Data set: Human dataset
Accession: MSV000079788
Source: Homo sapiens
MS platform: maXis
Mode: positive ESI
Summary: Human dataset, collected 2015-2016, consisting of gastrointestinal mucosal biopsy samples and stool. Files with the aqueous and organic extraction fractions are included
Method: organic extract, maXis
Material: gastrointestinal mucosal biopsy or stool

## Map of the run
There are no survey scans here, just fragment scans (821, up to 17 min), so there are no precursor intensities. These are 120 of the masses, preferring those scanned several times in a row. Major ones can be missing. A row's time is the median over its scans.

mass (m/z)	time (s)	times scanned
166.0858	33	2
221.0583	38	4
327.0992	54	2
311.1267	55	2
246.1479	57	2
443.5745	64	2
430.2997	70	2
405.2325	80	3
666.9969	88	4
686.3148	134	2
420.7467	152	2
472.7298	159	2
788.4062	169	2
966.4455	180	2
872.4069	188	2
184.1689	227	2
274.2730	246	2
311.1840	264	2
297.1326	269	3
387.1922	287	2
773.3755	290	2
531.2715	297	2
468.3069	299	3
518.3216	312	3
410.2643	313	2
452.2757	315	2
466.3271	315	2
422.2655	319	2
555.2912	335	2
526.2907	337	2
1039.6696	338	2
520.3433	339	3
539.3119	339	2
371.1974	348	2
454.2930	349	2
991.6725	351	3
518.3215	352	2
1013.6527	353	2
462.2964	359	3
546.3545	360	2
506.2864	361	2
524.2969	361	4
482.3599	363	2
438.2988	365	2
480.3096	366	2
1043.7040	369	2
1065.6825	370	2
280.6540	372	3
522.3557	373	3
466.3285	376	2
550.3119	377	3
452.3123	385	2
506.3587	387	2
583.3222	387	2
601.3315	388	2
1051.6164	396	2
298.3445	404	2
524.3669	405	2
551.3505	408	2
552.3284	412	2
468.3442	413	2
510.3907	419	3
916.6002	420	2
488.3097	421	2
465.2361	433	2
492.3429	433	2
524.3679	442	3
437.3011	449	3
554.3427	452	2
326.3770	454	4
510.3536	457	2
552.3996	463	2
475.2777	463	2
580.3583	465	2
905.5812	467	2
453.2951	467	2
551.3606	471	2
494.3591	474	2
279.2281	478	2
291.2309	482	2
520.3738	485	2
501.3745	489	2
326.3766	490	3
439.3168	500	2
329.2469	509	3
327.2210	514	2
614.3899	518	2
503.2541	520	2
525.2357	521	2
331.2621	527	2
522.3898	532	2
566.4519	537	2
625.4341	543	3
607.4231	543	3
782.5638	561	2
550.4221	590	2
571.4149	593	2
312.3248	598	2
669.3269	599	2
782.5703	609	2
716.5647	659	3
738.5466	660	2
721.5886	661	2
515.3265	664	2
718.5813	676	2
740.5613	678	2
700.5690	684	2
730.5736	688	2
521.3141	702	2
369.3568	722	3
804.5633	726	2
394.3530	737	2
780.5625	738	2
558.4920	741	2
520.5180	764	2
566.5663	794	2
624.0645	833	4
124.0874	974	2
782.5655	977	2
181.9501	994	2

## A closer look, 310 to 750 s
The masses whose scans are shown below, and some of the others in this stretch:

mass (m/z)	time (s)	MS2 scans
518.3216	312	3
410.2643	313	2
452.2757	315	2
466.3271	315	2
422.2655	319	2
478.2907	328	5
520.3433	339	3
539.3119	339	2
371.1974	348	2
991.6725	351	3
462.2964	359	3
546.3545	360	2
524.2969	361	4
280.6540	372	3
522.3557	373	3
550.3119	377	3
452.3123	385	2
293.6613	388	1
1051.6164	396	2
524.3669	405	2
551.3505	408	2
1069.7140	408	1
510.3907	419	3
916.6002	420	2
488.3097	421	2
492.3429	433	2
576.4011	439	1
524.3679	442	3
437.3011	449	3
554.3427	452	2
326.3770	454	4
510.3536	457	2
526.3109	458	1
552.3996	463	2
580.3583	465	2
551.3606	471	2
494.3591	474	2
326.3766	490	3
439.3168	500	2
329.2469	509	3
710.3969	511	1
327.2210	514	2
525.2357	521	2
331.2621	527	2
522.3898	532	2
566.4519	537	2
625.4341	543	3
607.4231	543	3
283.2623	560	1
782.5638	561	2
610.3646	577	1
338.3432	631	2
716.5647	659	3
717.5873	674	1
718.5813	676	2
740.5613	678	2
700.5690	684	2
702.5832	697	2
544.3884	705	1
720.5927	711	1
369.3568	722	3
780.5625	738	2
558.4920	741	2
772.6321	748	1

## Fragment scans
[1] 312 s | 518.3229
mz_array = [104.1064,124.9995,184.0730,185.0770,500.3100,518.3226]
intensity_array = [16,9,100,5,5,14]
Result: LPC 18:3, C26H48NO7P, [M+H]+; lysophosphatidylcholine by its class-specific fragments.
Assigned peaks:
  104.1064 = C5H14NO+
  124.9995 = C2H6O4P+
  184.0730 = C5H15NO4P+
  500.3100 = C26H47NO6P+ (H2O lost)
  518.3226 = C26H49NO7P+ (precursor)

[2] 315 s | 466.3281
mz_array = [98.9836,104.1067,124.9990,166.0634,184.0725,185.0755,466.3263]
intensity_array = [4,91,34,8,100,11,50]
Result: Ion C23H49NO6P+, likely [M+H]+ of C23H48NO6P; structure open. (p = 0.94).
Assigned peaks:
  98.9836 = H4O4P+
  104.1067 = C5H14NO+
  124.9990 = C2H6O4P+
  166.0634 = C5H13NO3P+
  184.0725 = C5H15NO4P+
  466.3263 = C23H49NO6P+ (precursor)

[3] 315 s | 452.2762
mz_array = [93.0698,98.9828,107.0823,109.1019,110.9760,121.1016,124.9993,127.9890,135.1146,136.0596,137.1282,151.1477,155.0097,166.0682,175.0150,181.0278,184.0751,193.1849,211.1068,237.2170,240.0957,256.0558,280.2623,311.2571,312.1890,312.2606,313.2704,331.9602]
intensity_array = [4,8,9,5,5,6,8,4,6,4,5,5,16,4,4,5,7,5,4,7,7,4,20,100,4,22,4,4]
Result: Ion formula C21H43NO7P+; adduct and structure open. (p = 0.99).
Assigned peaks:
  93.0698 = C7H9+
  98.9828 = H4O4P+
  109.1019 = C8H13+
  121.1016 = C9H13+
  124.9993 = C2H6O4P+
  136.0596 = C4H10NO4+
  151.1477 = C11H19+
  155.0097 = C3H8O5P+
  175.0150 = C6H8O4P+
  184.0751 = C12H10NO+
  256.0558 = C7H15NO7P+
  280.2623 = C18H34NO+
  311.2571 = C19H35O3+

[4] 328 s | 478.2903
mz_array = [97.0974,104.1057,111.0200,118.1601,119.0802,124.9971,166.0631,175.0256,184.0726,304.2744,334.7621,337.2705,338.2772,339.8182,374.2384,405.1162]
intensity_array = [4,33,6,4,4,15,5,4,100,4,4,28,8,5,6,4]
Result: Ion formula C23H45NO7P+; adduct and structure open. (p = 1.00). Likely class: Glycerophospholipids.
Assigned peaks:
  104.1057 = C5H14NO+
  111.0200 = C2H8O3P+
  166.0631 = C5H13NO3P+
  184.0726 = C5H15NO4P+
  337.2705 = C21H37O3+

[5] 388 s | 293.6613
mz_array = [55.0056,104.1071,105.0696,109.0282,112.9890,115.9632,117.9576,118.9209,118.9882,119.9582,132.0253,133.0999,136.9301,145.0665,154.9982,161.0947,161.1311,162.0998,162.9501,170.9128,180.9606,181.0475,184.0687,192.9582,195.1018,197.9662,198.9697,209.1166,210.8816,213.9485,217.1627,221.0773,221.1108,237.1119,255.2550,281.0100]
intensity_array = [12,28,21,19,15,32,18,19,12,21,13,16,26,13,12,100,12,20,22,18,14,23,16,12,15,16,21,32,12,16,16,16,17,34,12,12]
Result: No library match. No formula scored well.

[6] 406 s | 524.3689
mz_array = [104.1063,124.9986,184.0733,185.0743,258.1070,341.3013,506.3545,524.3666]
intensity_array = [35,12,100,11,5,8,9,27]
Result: [M+H]+ of LPC 18:0, C26H54NO7P (rule-based lipid annotation).
Assigned peaks:
  104.1063 = C5H14NO+
  124.9986 = C2H6O4P+
  184.0733 = C5H15NO4P+
  524.3666 = C26H55NO7P+ (precursor)

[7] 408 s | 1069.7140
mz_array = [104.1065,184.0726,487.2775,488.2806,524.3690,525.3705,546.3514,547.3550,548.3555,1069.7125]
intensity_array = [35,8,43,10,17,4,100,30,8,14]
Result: Comes out with scan 6, and together they fit one molecule, C26H54NO7P, as [M+H]+ there and [2M+Na]+ here. That would make the ion C52H108N2NaO14P2+.

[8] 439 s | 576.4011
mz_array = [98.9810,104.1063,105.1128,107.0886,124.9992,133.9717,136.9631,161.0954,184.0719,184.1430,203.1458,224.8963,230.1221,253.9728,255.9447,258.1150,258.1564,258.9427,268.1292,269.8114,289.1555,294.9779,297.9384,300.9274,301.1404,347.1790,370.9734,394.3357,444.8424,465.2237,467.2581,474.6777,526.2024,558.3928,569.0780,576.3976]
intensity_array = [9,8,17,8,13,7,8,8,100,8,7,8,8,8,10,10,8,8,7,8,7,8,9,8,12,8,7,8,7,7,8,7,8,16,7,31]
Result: Lipid: LPC 22:2 (C30H58NO7P, [M+H]+).
Assigned peaks:
  104.1063 = C5H14NO+
  124.9992 = C2H6O4P+
  136.9631 = C2H2O5P+
  161.0954 = C11H13O+
  184.0719 = C5H15NO4P+
  268.1292 = C10H23NO5P+
  289.1555 = C14H26O4P+
  301.1404 = C11H26O7P+
  558.3928 = C30H57NO6P+ (H2O lost)
  576.3976 = C30H59NO7P+ (precursor)

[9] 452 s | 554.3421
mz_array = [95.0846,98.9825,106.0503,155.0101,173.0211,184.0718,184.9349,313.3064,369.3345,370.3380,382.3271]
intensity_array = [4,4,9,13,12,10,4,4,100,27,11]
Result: Ion formula C26H53NO9P+; adduct and structure open. (p = 1.00). Likely class: Glycerophospholipids.
Assigned peaks:
  95.0846 = C7H11+
  106.0503 = C3H8NO3+
  155.0101 = C3H8O5P+
  173.0211 = C3H10O6P+
  184.0718 = C5H15NO4P+
  369.3345 = C23H45O3+

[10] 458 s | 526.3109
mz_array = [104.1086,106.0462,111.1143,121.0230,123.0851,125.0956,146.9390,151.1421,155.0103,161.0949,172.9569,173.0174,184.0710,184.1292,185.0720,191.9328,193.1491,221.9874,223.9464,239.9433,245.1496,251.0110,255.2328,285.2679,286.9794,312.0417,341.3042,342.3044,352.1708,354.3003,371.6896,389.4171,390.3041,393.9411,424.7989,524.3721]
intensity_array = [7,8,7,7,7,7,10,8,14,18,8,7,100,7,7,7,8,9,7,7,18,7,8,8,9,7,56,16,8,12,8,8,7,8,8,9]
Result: Tentative composition C24H49NO9P+.

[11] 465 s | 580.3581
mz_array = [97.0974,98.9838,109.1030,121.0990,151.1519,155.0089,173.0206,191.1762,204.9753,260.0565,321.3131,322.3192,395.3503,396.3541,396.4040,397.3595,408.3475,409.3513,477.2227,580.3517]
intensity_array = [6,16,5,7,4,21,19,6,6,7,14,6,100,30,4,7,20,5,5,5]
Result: Ion C28H55NO9P+, likely [M+H]+ of C28H54NO9P; structure open. (p = 0.95). Likely class: Glycerophospholipids.
Assigned peaks:
  98.9838 = H4O4P+
  155.0089 = C3H8O5P+
  173.0206 = C3H10O6P+
  204.9753 = C2H6O9P+
  321.3131 = C22H41O+
  395.3503 = C25H47O3+
  408.3475 = C25H46NO3+

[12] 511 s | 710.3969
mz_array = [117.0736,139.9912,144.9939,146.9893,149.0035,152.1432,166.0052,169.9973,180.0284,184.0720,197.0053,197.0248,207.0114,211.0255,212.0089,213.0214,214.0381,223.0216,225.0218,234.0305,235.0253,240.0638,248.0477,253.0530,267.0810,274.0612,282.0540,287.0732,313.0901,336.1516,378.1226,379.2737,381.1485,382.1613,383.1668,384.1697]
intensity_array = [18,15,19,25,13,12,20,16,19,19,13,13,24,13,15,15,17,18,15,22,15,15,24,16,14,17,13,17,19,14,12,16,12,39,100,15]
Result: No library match. No formula scored well. Low-mass fragments fit 152.1432 C10H18N+.

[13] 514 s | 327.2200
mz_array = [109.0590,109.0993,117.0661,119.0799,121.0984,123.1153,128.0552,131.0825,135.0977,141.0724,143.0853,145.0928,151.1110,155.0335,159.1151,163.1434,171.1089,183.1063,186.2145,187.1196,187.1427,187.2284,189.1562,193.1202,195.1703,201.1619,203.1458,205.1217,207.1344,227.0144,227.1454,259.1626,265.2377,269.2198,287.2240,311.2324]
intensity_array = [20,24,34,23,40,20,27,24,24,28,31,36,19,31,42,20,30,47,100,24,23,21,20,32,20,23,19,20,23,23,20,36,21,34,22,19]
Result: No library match. No formula scored well.

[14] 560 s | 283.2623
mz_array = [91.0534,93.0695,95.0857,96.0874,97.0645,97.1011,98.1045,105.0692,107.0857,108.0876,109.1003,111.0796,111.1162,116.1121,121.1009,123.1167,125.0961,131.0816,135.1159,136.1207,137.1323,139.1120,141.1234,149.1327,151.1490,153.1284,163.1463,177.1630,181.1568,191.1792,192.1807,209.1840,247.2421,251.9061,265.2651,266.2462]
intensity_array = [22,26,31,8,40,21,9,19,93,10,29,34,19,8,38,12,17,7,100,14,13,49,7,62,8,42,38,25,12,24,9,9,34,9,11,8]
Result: Ion C18H35O2+, likely [M+H]+ of C18H34O2; structure open. (p = 0.90).
Assigned peaks:
  91.0534 = C7H7+
  93.0695 = C7H9+
  95.0857 = C7H11+
  97.0645 = C6H9O+
  97.1011 = C7H13+
  105.0692 = C8H9+
  107.0857 = C8H11+
  109.1003 = C8H13+
  111.0796 = C7H11O+
  111.1162 = C8H15+
  121.1009 = C9H13+
  123.1167 = C9H15+
  125.0961 = C8H13O+
  135.1159 = C10H15+
  137.1323 = C10H17+
  139.1120 = C9H15O+
  149.1327 = C11H17+
  247.2421 = C18H31+ (2 H2O lost)

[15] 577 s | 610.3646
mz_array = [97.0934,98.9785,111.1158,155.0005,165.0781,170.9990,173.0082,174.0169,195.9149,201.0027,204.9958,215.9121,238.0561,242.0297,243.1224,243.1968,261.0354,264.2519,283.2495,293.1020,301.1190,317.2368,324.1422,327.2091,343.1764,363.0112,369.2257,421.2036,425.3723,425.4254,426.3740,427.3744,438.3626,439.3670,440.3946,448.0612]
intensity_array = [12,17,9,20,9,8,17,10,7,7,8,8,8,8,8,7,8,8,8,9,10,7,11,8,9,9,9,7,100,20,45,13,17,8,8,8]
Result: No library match. No formula scored well. Low-mass fragments fit 111.1158 C8H15+.

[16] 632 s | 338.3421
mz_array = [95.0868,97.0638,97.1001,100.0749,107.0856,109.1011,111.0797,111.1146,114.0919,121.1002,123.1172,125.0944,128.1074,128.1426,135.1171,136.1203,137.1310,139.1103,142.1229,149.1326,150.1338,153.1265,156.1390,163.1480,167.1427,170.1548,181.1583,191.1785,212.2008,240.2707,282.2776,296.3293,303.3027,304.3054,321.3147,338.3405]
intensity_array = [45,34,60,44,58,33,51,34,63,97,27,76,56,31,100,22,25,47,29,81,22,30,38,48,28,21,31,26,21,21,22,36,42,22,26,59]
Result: Tentative composition C22H44NO+. (p = 0.80).
Assigned peaks:
  97.0638 = C6H9O+
  97.1001 = C7H13+
  100.0749 = C5H10NO+
  107.0856 = C8H11+
  109.1011 = C8H13+
  111.0797 = C7H11O+
  114.0919 = C6H12NO+
  121.1002 = C9H13+
  123.1172 = C9H15+
  128.1074 = C7H14NO+
  128.1426 = C8H18N+
  135.1171 = C10H15+
  139.1103 = C9H15O+
  142.1229 = C8H16NO+
  149.1326 = C11H17+
  153.1265 = C10H17O+
  156.1390 = C9H18NO+
  163.1480 = C12H19+
  167.1427 = C11H19O+
  170.1548 = C10H20NO+
  181.1583 = C12H21O+
  212.2008 = C13H26NO+
  282.2776 = C18H36NO+ (C4H8 lost)
  296.3293 = C20H42N+ (C2H2O lost)
  303.3027 = C22H39+ (H2O + NH3 lost)
  321.3147 = C22H41O+ (NH3 lost)
  338.3405 = C22H44NO+ (precursor)

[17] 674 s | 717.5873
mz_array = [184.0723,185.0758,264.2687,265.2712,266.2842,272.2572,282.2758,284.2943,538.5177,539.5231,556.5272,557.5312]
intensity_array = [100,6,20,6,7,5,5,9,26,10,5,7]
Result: SM 35:1;O2, C40H81N2O6P, [M+H]+; sphingomyelin by its class-specific fragments.
Assigned peaks:
  184.0723 = C5H15NO4P+
  264.2687 = C18H34N+
  266.2842 = C18H36N+
  272.2572 = C16H34NO2+
  284.2943 = C18H38NO+
  538.5177 = C34H68NO3+
  557.5312 = C38H69O2+

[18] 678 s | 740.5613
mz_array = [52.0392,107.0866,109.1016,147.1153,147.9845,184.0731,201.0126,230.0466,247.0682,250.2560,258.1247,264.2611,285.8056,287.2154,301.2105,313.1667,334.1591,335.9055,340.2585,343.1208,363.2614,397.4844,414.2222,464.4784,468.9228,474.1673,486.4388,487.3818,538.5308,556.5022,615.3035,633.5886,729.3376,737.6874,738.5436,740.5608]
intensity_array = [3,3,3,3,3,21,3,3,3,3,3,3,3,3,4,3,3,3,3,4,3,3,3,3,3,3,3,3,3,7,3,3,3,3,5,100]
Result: [M+H]+ of PC O-34:4, C42H78NO7P (rule-based lipid annotation).
Assigned peaks:
  109.1016 = C8H13+
  184.0731 = C5H15NO4P+
  258.1247 = C12H21NO3P+
  313.1667 = C19H23NO3+•
  340.2585 = C16H39NO4P+
  464.4784 = C31H62NO+
  740.5608 = C42H79NO7P+ (precursor)

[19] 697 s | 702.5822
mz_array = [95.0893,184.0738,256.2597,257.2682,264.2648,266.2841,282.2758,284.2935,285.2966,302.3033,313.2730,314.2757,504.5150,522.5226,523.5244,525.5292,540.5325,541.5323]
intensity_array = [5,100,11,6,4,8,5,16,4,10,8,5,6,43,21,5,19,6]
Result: Ion C40H80NO8+; neutral C40H79NO8, RDBE 2; structure open.
Assigned peaks:
  266.2841 = C18H36N+
  284.2935 = C18H38NO+
  302.3033 = C18H40NO2+
  313.2730 = C19H37O3+
  504.5150 = C34H66NO+
  522.5226 = C34H68NO2+
  540.5325 = C34H70NO3+
  541.5323 = C38H69O+

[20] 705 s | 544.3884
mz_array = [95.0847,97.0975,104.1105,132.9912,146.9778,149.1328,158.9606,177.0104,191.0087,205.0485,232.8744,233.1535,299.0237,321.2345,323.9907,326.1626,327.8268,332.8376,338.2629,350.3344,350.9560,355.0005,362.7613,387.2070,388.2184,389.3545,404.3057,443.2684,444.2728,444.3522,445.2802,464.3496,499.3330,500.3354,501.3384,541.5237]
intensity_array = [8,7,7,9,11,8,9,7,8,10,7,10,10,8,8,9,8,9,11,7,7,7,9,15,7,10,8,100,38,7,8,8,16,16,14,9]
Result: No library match. No formula scored well. Mass differences fit C2H7N to 499.3330. Low-mass fragments fit 149.1328 C11H17+.

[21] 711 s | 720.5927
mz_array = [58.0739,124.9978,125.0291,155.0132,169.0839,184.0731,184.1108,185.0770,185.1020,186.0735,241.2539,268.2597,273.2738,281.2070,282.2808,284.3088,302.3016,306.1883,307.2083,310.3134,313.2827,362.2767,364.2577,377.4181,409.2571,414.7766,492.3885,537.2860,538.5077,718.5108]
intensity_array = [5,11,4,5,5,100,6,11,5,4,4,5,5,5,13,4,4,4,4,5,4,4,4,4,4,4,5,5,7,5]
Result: Tentatively the lipid PC O-32:0 (C40H82NO7P, [M+H]+). (p = 0.59).
Assigned peaks:
  184.0731 = C5H15NO4P+
  184.1108 = C13H14N+
  364.2577 = C18H39NO4P+

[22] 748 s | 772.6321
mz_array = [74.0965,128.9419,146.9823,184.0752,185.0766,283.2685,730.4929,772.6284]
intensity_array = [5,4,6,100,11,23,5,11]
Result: Tentatively the lipid SM 38:3;O2 (C43H83N2O6P, [M+NH4]+). (p = 0.59).
Assigned peaks:
  74.0965 = C4H12N+
  184.0752 = C12H10NO+
  772.6284 = C43H87N3O6P+ (precursor)

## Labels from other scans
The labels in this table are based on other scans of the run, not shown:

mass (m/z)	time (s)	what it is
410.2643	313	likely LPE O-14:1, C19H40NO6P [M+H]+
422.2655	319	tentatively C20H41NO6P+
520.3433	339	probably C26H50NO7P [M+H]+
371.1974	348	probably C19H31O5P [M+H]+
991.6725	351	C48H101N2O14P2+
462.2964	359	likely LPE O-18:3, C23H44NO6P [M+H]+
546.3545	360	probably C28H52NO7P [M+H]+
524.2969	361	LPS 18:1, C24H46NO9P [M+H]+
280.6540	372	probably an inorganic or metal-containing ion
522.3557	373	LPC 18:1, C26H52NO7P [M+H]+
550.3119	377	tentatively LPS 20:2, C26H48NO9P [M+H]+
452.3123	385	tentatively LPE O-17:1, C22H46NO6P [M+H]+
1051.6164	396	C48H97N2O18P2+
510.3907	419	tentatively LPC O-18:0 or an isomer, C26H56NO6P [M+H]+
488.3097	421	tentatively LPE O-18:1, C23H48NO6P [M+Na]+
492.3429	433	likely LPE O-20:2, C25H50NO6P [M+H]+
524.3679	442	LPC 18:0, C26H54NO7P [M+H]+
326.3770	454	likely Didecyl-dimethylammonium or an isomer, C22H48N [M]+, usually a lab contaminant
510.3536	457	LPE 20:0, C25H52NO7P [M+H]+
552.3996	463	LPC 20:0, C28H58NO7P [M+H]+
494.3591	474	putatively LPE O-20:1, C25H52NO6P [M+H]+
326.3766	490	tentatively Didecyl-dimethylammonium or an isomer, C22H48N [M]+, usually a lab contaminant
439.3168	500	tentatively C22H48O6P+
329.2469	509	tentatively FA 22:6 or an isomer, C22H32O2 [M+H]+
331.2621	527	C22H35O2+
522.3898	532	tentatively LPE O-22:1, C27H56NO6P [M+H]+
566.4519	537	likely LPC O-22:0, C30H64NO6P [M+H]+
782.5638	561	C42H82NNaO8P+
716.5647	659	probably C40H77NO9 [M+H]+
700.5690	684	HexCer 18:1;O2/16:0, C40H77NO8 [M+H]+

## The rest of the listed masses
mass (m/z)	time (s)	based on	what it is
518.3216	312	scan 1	LPC 18:3, C26H48NO7P [M+H]+
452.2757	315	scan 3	C21H43NO7P+
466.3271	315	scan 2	probably C23H48NO6P [M+H]+
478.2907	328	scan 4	C23H45NO7P+
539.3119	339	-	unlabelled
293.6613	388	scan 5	unlabelled
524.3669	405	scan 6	LPC 18:0, C26H54NO7P [M+H]+
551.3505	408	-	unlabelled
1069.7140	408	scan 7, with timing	probably [2M+Na]+ of the molecule that gives 524.3669 (LPC 18:0)
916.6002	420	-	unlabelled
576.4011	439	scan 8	LPC 22:2, C30H58NO7P [M+H]+
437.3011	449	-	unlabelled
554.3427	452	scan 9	C26H53NO9P+
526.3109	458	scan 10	tentatively C24H49NO9P+
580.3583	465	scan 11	probably C28H54NO9P [M+H]+
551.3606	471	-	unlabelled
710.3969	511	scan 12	unlabelled
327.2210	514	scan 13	unlabelled
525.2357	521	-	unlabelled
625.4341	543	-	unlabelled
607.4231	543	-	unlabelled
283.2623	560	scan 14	probably C18H34O2 [M+H]+
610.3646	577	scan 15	unlabelled
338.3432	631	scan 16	tentatively C22H44NO+
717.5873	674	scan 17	SM 35:1;O2, C40H81N2O6P [M+H]+
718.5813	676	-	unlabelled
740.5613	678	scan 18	PC O-34:4, C42H78NO7P [M+H]+
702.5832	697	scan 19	C40H80NO8+
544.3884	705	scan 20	unlabelled
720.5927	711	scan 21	tentatively PC O-32:0, C40H82NO7P [M+H]+
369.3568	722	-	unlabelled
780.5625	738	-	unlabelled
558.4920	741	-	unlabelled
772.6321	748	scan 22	tentatively SM 38:3;O2, C43H83N2O6P [M+NH4]+

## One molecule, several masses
- At 405 s, 2 masses probably come from one molecule, LPC 18:0 (C26H54NO7P): 524.3669 [M+H]+ and 1069.7140 [2M+Na]+.